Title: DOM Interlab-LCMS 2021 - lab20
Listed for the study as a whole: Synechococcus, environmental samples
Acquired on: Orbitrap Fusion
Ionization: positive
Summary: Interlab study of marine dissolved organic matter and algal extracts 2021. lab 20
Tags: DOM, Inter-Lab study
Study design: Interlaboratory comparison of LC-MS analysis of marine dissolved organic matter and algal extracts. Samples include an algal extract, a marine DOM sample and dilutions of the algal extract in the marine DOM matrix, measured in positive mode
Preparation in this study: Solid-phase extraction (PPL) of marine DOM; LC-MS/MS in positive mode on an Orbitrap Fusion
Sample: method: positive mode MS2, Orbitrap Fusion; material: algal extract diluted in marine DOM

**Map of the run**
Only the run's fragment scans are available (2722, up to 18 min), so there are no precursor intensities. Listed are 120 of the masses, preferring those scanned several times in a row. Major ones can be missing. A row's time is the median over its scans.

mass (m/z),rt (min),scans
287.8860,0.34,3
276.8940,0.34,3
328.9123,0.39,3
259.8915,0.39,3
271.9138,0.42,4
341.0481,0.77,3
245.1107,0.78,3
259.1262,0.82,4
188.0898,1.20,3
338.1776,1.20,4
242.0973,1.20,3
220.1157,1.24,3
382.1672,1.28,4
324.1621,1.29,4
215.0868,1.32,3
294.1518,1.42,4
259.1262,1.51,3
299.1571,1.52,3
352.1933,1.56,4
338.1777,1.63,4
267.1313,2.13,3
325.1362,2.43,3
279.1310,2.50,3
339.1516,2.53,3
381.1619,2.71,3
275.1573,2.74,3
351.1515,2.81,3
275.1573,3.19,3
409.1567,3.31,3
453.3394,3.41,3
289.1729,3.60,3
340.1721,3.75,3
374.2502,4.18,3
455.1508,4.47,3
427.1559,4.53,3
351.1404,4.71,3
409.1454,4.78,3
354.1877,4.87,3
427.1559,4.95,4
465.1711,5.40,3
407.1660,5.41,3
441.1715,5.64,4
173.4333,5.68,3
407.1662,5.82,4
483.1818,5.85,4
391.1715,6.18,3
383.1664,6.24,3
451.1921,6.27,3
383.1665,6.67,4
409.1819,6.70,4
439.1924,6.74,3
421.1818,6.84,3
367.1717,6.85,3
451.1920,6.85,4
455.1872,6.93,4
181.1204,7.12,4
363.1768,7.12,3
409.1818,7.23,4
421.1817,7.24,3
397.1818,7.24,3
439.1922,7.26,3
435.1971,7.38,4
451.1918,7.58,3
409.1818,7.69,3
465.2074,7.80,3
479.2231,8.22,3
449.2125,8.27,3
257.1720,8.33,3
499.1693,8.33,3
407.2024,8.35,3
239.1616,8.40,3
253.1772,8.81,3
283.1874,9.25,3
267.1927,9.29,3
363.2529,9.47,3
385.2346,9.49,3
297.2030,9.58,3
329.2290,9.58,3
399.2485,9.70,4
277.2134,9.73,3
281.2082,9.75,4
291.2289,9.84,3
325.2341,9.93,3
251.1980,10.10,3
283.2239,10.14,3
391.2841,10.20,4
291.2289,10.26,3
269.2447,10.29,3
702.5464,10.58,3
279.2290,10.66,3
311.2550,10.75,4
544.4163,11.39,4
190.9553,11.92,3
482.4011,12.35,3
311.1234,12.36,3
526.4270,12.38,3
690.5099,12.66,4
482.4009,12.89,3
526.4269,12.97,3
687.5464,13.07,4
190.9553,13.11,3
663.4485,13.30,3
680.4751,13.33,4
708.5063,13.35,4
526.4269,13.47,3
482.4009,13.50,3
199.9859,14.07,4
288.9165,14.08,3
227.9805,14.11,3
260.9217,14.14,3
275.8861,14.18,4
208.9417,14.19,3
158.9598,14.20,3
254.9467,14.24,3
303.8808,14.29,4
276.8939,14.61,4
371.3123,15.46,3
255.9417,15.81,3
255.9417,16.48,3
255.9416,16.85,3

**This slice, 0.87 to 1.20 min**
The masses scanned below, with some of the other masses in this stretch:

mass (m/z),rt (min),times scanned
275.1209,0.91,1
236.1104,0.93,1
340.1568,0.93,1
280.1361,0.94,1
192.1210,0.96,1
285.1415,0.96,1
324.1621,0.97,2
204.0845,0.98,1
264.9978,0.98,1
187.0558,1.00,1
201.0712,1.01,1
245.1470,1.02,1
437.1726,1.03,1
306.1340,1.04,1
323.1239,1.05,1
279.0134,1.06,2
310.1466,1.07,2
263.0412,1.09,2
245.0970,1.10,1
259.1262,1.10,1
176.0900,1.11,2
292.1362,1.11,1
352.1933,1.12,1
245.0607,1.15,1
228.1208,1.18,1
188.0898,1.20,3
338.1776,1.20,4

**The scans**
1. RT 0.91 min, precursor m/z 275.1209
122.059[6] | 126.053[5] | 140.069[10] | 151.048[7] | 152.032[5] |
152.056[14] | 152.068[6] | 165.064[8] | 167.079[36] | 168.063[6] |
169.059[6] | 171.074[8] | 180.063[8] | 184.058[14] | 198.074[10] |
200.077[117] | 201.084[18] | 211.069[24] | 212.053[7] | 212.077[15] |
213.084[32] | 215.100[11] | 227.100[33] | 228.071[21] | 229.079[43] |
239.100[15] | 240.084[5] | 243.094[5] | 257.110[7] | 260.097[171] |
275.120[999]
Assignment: Likely formula C11H18N2O6 ([M+H]+, ion C11H19N2O6+).
Annotated peaks: 275.120 C11H19N2O6+ precursor | 260.097 C10H16N2O6+• | 257.110 C11H17N2O5+ (loss of H2O) | 239.100 C11H15N2O4+ (loss of 2 H2O) | 229.079 C9H13N2O5+ (loss of C2H6O) | 228.071 C9H12N2O5+• | 227.100 C10H15N2O4+ (loss of CH4O2) | 215.100 C9H15N2O4+ (loss of C2H4O2) | 213.084 C9H13N2O4+ (loss of C2H6O2) | 211.069 C9H11N2O4+ | 201.084 C8H13N2O4+ (loss of C3H6O2) | 200.077 C8H12N2O4+• | 198.074 C9H12NO4+ (loss of C2H7NO2) | 184.058 C8H10NO4+ (loss of C3H9NO2) | 180.063 C9H10NO3+ | 171.074 C7H11N2O3+ (loss of C4H8O3) | 167.079 C8H11N2O2+ (loss of C3H8O4) | 165.064 C8H9N2O2+ | 140.069 C7H10NO2+ (loss of C4H9NO4)

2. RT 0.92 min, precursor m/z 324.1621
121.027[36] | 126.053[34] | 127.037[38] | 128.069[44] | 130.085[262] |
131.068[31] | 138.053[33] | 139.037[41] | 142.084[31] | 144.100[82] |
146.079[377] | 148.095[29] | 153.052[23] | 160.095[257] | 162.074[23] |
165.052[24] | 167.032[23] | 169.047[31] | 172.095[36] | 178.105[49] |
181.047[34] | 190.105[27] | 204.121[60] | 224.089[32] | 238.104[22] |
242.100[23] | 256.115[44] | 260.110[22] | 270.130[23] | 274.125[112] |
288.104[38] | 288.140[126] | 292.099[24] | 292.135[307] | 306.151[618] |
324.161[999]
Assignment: Likely formula C13H25NO8 ([M+H]+, ion C13H26NO8+). Class: Organooxygen compounds.
Annotated peaks: 324.161 C13H26NO8+ precursor | 306.151 C13H24NO7+ (loss of H2O) | 292.135 C12H22NO7+ (loss of CH4O) | 288.140 C13H22NO6+ (loss of 2 H2O) | 274.125 C12H20NO6+ | 256.115 C12H18NO5+ | 224.089 C11H14NO4+ | 204.121 C9H18NO4+ (loss of C4H8O4) | 190.105 C8H16NO4+ (loss of C5H10O4) | 178.105 C7H16NO4+ (loss of C6H10O4) | 172.095 C8H14NO3+ (loss of C5H12O5) | 169.047 C8H9O4+ | 160.095 C7H14NO3+ (loss of C6H12O5) | 148.095 C6H14NO3+ (loss of C7H12O5) | 146.079 C6H12NO3+ (loss of C7H14O5) | 144.100 C7H14NO2+ (loss of C6H12O6) | 142.084 C7H12NO2+ (loss of C6H14O6) | 139.037 C7H7O3+ | 138.053 C7H8NO2+ | 131.068 C6H11O3+ (loss of C7H15NO5) | 130.085 C6H12NO2+ (loss of C7H14O6) | 128.069 C6H10NO2+ (loss of C7H16O6) | 127.037 C6H7O3+ | 126.053 C6H8NO2+ | 121.027 C7H5O2+

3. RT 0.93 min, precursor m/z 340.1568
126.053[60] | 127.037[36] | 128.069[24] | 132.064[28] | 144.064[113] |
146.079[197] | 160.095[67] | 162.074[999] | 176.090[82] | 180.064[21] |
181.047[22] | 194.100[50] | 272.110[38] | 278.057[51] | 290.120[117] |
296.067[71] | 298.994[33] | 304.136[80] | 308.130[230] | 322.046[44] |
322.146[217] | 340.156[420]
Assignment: The ion is C13H26NO9+. Class: Organooxygen compounds.
Annotated peaks: 340.156 C13H26NO9+ precursor | 322.146 C13H24NO8+ (loss of H2O) | 308.130 C12H22NO8+ (loss of CH4O) | 304.136 C13H22NO7+ (loss of 2 H2O) | 290.120 C12H20NO7+ | 194.100 C7H16NO5+ (loss of C6H10O4) | 176.090 C7H14NO4+ (loss of C6H12O5) | 162.074 C6H12NO4+ (loss of C7H14O5) | 160.095 C7H14NO3+ (loss of C6H12O6) | 146.079 C6H12NO3+ (loss of C7H14O6) | 144.064 C6H10NO3+ (loss of C7H16O6) | 126.053 C6H8NO2+

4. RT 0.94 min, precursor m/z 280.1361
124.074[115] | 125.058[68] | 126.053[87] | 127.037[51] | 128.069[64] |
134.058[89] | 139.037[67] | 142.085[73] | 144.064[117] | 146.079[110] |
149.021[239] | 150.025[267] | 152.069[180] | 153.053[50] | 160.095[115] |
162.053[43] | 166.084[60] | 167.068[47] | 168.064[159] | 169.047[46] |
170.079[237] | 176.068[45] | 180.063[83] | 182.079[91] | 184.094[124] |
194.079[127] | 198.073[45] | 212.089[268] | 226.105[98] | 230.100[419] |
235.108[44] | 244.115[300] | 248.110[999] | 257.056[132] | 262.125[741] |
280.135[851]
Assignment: Likely formula C11H21NO7 ([M+H]+, ion C11H22NO7+).
Annotated peaks: 280.135 C11H22NO7+ precursor | 262.125 C11H20NO6+ (loss of H2O) | 248.110 C10H18NO6+ (loss of CH4O) | 244.115 C11H18NO5+ (loss of 2 H2O) | 230.100 C10H16NO5+ | 226.105 C11H16NO4+ (loss of 3 H2O) | 212.089 C10H14NO4+ | 198.073 C9H12NO4+ | 194.079 C10H12NO3+ | 184.094 C9H14NO3+ | 182.079 C9H12NO3+ | 180.063 C9H10NO3+ | 176.068 C10H10NO2+ | 170.079 C8H12NO3+ | 169.047 C8H9O4+ | 168.064 C8H10NO3+ | 167.068 C9H11O3+ | 166.084 C9H12NO2+ | 162.053 C9H8NO2+ | 160.095 C7H14NO3+ (loss of C4H8O4) | 153.053 C8H9O3+ | 152.069 C8H10NO2+ | 149.021 C8H5O3+ | 146.079 C6H12NO3+ (loss of C5H10O4) | 144.064 C6H10NO3+ (loss of C5H12O4) | 142.085 C7H12NO2+ (loss of C4H10O5) | 139.037 C7H7O3+ | 134.058 C8H8NO+ | 128.069 C6H10NO2+ (loss of C5H12O5) | 127.037 C6H7O3+ | 126.053 C6H8NO2+ | 125.058 C7H9O2+ | 124.074 C7H10NO+

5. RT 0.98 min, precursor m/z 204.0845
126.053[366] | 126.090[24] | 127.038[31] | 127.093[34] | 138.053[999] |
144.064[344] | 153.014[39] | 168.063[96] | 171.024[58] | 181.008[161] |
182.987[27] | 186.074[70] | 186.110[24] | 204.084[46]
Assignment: The ion is C8H14NO5+. Class: Organooxygen compounds. Possibly formed in the source.
Annotated peaks: 204.084 C8H14NO5+ precursor | 186.074 C8H12NO4+ (loss of H2O) | 168.063 C8H10NO3+ (loss of 2 H2O) | 144.064 C6H10NO3+ (loss of C2H4O2) | 138.053 C7H8NO2+ | 126.053 C6H8NO2+ (loss of C2H6O3)

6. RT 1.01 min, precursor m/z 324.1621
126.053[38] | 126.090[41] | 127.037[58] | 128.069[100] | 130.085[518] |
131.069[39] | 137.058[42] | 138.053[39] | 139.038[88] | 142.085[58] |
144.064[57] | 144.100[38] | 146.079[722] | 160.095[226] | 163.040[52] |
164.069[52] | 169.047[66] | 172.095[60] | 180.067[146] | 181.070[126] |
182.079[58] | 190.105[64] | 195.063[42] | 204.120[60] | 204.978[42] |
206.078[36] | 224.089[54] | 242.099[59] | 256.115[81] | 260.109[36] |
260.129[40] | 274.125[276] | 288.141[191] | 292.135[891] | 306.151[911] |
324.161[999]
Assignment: Likely formula C13H25NO8 ([M+H]+, ion C13H26NO8+). Class: Organooxygen compounds.
Annotated peaks: 324.161 C13H26NO8+ precursor | 306.151 C13H24NO7+ (loss of H2O) | 292.135 C12H22NO7+ (loss of CH4O) | 288.141 C13H22NO6+ (loss of 2 H2O) | 274.125 C12H20NO6+ | 256.115 C12H18NO5+ | 242.099 C11H16NO5+ | 224.089 C11H14NO4+ | 204.120 C9H18NO4+ (loss of C4H8O4) | 195.063 C10H11O4+ | 190.105 C8H16NO4+ (loss of C5H10O4) | 172.095 C8H14NO3+ (loss of C5H12O5) | 169.047 C8H9O4+ | 164.069 C9H10NO2+ | 160.095 C7H14NO3+ (loss of C6H12O5) | 146.079 C6H12NO3+ (loss of C7H14O5) | 144.100 C7H14NO2+ (loss of C6H12O6) | 144.064 C6H10NO3+ (loss of C7H16O5) | 142.085 C7H12NO2+ (loss of C6H14O6) | 139.038 C7H7O3+ | 138.053 C7H8NO2+ | 137.058 C8H9O2+ | 131.069 C6H11O3+ (loss of C7H15NO5) | 130.085 C6H12NO2+ (loss of C7H14O6) | 128.069 C6H10NO2+ (loss of C7H16O6) | 127.037 C6H7O3+ | 126.090 C7H12NO+ (loss of C6H14O7) | 126.053 C6H8NO2+

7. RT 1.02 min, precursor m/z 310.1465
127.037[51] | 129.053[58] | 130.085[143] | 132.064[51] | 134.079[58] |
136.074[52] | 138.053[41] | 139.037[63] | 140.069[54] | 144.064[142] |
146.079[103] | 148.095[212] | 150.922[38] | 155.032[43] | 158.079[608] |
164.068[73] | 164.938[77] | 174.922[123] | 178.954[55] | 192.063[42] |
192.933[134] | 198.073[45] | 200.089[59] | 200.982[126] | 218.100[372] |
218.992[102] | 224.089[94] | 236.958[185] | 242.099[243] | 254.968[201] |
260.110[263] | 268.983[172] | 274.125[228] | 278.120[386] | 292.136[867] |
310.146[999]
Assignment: Likely formula C12H23NO8 ([M+H]+, ion C12H24NO8+).
Annotated peaks: 310.146 C12H24NO8+ precursor | 292.136 C12H22NO7+ (loss of H2O) | 278.120 C11H20NO7+ (loss of CH4O) | 274.125 C12H20NO6+ (loss of 2 H2O) | 260.110 C11H18NO6+ | 242.099 C11H16NO5+ | 224.089 C11H14NO4+ | 218.100 C9H16NO5+ (loss of C3H8O3) | 200.089 C9H14NO4+ | 198.073 C9H12NO4+ | 192.063 C10H10NO3+ | 164.068 C9H10NO2+ | 158.079 C7H12NO3+ (loss of C5H12O5) | 155.032 C7H7O4+ | 148.095 C6H14NO3+ (loss of C6H10O5) | 146.079 C6H12NO3+ (loss of C6H12O5) | 144.064 C6H10NO3+ (loss of C6H14O5) | 140.069 C7H10NO2+ | 139.037 C7H7O3+ | 138.053 C7H8NO2+ | 136.074 C8H10NO+ | 134.079 C5H12NO3+ (loss of C7H12O5) | 132.064 C5H10NO3+ (loss of C7H14O5) | 130.085 C6H12NO2+ (loss of C6H12O6) | 129.053 C6H9O3+ (loss of C6H15NO5) | 127.037 C6H7O3+

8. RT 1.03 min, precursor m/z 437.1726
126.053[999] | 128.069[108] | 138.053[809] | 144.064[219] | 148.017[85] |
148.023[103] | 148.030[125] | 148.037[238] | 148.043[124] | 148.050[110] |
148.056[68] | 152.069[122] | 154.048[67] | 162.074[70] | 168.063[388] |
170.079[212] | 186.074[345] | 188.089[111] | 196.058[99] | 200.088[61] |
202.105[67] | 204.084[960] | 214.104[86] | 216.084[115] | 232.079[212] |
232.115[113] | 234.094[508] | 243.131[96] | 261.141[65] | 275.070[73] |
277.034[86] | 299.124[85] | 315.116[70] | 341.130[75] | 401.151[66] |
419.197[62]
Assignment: Likely formula C17H28N2O11 ([M+H]+, ion C17H29N2O11+).
Annotated peaks: 401.151 C17H25N2O9+ (loss of 2 H2O) | 341.130 C15H21N2O7+ | 315.116 C13H19N2O7+ (loss of C4H10O4) | 275.070 C6H15N2O10+ (loss of C11H14O) | 261.141 C11H21N2O5+ (loss of C6H8O6) | 243.131 C11H19N2O4+ (loss of C6H10O7) | 234.094 C9H16NO6+ | 232.115 C10H18NO5+ | 232.079 C9H14NO6+ | 216.084 C9H14NO5+ | 214.104 C10H16NO4+ | 204.084 C8H14NO5+ | 202.105 C9H16NO4+ | 200.088 C9H14NO4+ | 196.058 C9H10NO4+ | 188.089 C8H14NO4+ | 186.074 C8H12NO4+ | 170.079 C8H12NO3+ | 168.063 C8H10NO3+ | 162.074 C6H12NO4+ | 154.048 C7H8NO3+ | 152.069 C8H10NO2+ | 148.050 C9H8O2+• | 148.037 C8H6NO2+ | 144.064 C6H10NO3+ | 138.053 C7H8NO2+ | 128.069 C6H10NO2+ | 126.053 C6H8NO2+
Possible structures for C17H28N2O11 [M+H]+ (probability): (NAG)(anMUR)-None, CC(=O)NC1C(OC2C3COC(O3)C(N)C2OC(C)C(=O)O)OC(CO)C(O)C1O, p=0.14 | something else, p=0.86

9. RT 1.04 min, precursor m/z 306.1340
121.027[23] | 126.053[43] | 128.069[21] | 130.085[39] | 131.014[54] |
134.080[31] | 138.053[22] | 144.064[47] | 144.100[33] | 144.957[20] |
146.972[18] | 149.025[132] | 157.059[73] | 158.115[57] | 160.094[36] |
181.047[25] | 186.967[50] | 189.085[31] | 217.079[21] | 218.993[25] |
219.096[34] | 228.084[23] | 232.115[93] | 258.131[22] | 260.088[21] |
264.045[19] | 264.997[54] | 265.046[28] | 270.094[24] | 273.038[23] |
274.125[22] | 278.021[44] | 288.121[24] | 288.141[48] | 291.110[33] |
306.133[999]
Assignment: Mass differences fit CH4S to 258.131. Small ions: 160.094 C7H14NO3+, 158.115 C8H16NO2+, 144.100 C7H14NO2+, 144.064 C6H10NO3+, 134.080 C5H12NO3+, 130.085 C6H12NO2+, 128.069 C6H10NO2+, 126.053 C6H8NO2+.

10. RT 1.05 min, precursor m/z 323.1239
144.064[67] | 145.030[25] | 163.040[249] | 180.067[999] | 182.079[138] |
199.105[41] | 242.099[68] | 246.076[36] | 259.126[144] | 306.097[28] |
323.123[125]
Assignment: Likely formula C12H22N2O6S ([M+H]+, ion C12H23N2O6S+). Class: Carboxylic acids and derivatives.
Annotated peaks: 323.123 C12H23N2O6S+ precursor | 259.126 C11H19N2O5+ (loss of CH4OS) | 242.099 C11H16NO5+ | 199.105 C9H15N2O3+ (loss of C3H8O3S) | 182.079 C9H12NO3+ | 180.067 C6H14NO3S+ (loss of C6H9NO3) | 163.040 C6H11O3S+ (loss of C6H12N2O3) | 144.064 C6H10NO3+ (loss of C6H13NO3S)

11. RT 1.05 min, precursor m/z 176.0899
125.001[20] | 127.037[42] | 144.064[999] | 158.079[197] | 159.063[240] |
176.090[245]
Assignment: Likely formula C7H13NO4 ([M+H]+, ion C7H14NO4+).
Annotated peaks: 176.090 C7H14NO4+ precursor | 159.063 C7H11O4+ (loss of NH3) | 158.079 C7H12NO3+ (loss of H2O) | 144.064 C6H10NO3+ (loss of CH4O) | 127.037 C6H7O3+
Possible structures for C7H13NO4 [M+H]+ (probability): dimethyl 2-aminopentanedioate, COC(=O)CCC(N)C(=O)OC, p=0.11 | something else, p=0.89

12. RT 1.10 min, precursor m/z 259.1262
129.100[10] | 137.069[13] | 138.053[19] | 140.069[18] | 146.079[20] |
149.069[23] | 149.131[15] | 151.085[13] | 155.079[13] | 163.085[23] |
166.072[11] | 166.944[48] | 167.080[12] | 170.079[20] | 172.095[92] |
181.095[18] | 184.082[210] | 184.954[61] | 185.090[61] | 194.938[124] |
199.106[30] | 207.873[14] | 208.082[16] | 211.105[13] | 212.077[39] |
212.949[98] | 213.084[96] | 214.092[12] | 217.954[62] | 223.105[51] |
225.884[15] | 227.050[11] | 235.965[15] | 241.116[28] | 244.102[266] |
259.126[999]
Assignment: Likely formula C11H18N2O5 ([M+H]+, ion C11H19N2O5+).
Annotated peaks: 259.126 C11H19N2O5+ precursor | 244.102 C10H16N2O5+• | 241.116 C11H17N2O4+ (loss of H2O) | 223.105 C11H15N2O3+ (loss of 2 H2O) | 213.084 C9H13N2O4+ (loss of C2H6O) | 212.077 C9H12N2O4+• | 211.105 C10H15N2O3+ (loss of CH4O2) | 199.106 C9H15N2O3+ (loss of C2H4O2) | 185.090 C8H13N2O3+ (loss of C3H6O2) | 184.082 C8H12N2O3+• | 181.095 C9H13N2O2+ (loss of C2H6O3) | 172.095 C8H14NO3+ (loss of C3H5NO2) | 170.079 C8H12NO3+ (loss of C3H7NO2) | 167.080 C8H11N2O2+ (loss of C3H8O3) | 163.085 C9H11N2O+ | 155.079 C7H11N2O2+ (loss of C4H8O3) | 151.085 C8H11N2O+ (loss of C3H8O4) | 149.069 C8H9N2O+ | 146.079 C6H12NO3+ (loss of C5H7NO2) | 140.069 C7H10NO2+ (loss of C4H9NO3) | 138.053 C7H8NO2+ (loss of C4H11NO3) | 137.069 C7H9N2O+ (loss of C4H10O4)

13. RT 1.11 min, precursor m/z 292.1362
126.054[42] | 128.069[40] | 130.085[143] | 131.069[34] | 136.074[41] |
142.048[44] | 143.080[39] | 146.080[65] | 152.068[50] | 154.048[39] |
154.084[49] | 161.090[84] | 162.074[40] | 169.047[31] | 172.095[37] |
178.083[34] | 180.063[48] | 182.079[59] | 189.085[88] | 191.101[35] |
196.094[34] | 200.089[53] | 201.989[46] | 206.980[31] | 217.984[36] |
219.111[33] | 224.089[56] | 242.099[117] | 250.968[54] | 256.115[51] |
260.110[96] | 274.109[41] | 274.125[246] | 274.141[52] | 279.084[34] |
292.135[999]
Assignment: Ion formula probably C12H22NO7+.
Annotated peaks: 292.135 C12H22NO7+ precursor | 274.125 C12H20NO6+ (loss of H2O) | 260.110 C11H18NO6+ (loss of CH4O) | 256.115 C12H18NO5+ (loss of 2 H2O) | 242.099 C11H16NO5+ | 224.089 C11H14NO4+ | 200.089 C9H14NO4+ (loss of C3H8O3) | 196.094 C10H14NO3+ | 182.079 C9H12NO3+ | 180.063 C9H10NO3+ | 178.083 C10H12NO2+ | 172.095 C8H14NO3+ (loss of C4H8O4) | 162.074 C6H12NO4+ (loss of C6H10O3) | 154.084 C8H12NO2+ (loss of C4H10O5) | 154.048 C7H8NO3+ | 152.068 C8H10NO2+ | 146.080 C6H12NO3+ (loss of C6H10O4) | 142.048 C6H8NO3+ (loss of C6H14O4) | 136.074 C8H10NO+ | 131.069 C6H11O3+ (loss of C6H11NO4) | 130.085 C6H12NO2+ (loss of C6H10O5) | 128.069 C6H10NO2+ (loss of C6H12O5) | 126.054 C6H8NO2+ (loss of C6H14O5)

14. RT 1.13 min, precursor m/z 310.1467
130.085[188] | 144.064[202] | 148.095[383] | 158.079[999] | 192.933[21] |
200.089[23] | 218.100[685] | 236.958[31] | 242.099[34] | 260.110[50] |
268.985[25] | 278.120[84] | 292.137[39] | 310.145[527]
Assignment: The ion is C12H24NO8+.
Annotated peaks: 310.145 C12H24NO8+ precursor | 278.120 C11H20NO7+ (loss of CH4O) | 260.110 C11H18NO6+ | 218.100 C9H16NO5+ (loss of C3H8O3) | 158.079 C7H12NO3+ (loss of C5H12O5) | 148.095 C6H14NO3+ (loss of C6H10O5) | 144.064 C6H10NO3+ (loss of C6H14O5) | 130.085 C6H12NO2+ (loss of C6H12O6)

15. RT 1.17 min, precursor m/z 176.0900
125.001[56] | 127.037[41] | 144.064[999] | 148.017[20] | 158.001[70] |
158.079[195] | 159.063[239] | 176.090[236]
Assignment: Likely formula C7H13NO4 ([M+H]+, ion C7H14NO4+).
Annotated peaks: 176.090 C7H14NO4+ precursor | 159.063 C7H11O4+ (loss of NH3) | 158.079 C7H12NO3+ (loss of H2O) | 144.064 C6H10NO3+ (loss of CH4O) | 127.037 C6H7O3+
Possible structures for C7H13NO4 [M+H]+ (probability): dimethyl 2-aminopentanedioate, COC(=O)CCC(N)C(=O)OC, p=0.11 | something else, p=0.89

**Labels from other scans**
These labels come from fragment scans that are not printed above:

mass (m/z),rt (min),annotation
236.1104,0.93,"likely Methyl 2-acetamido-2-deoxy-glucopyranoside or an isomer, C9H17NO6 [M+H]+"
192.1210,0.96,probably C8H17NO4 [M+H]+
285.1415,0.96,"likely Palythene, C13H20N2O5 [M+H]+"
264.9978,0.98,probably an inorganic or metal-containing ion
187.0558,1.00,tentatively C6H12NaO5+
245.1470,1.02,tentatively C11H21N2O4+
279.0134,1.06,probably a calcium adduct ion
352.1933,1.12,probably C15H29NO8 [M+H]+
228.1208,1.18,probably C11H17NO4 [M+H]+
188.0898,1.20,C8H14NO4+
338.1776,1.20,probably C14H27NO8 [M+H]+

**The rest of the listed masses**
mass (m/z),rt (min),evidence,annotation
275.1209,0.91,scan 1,probably C11H18N2O6 [M+H]+
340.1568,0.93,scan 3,C13H26NO9+
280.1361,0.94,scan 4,probably C11H21NO7 [M+H]+
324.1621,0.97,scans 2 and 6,probably C13H25NO8 [M+H]+
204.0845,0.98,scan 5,C8H14NO5+
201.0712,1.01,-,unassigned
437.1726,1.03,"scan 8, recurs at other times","probably C17H28N2O11 [M+H]+ (perhaps background, or a peak's tail)"
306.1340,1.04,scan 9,unassigned
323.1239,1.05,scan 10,probably C12H22N2O6S [M+H]+
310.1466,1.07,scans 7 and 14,probably C12H23NO8 [M+H]+
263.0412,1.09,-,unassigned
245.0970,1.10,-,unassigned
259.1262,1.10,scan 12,probably C11H18N2O5 [M+H]+
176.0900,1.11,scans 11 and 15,probably C7H13NO4 [M+H]+
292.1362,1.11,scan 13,tentatively C12H22NO7+
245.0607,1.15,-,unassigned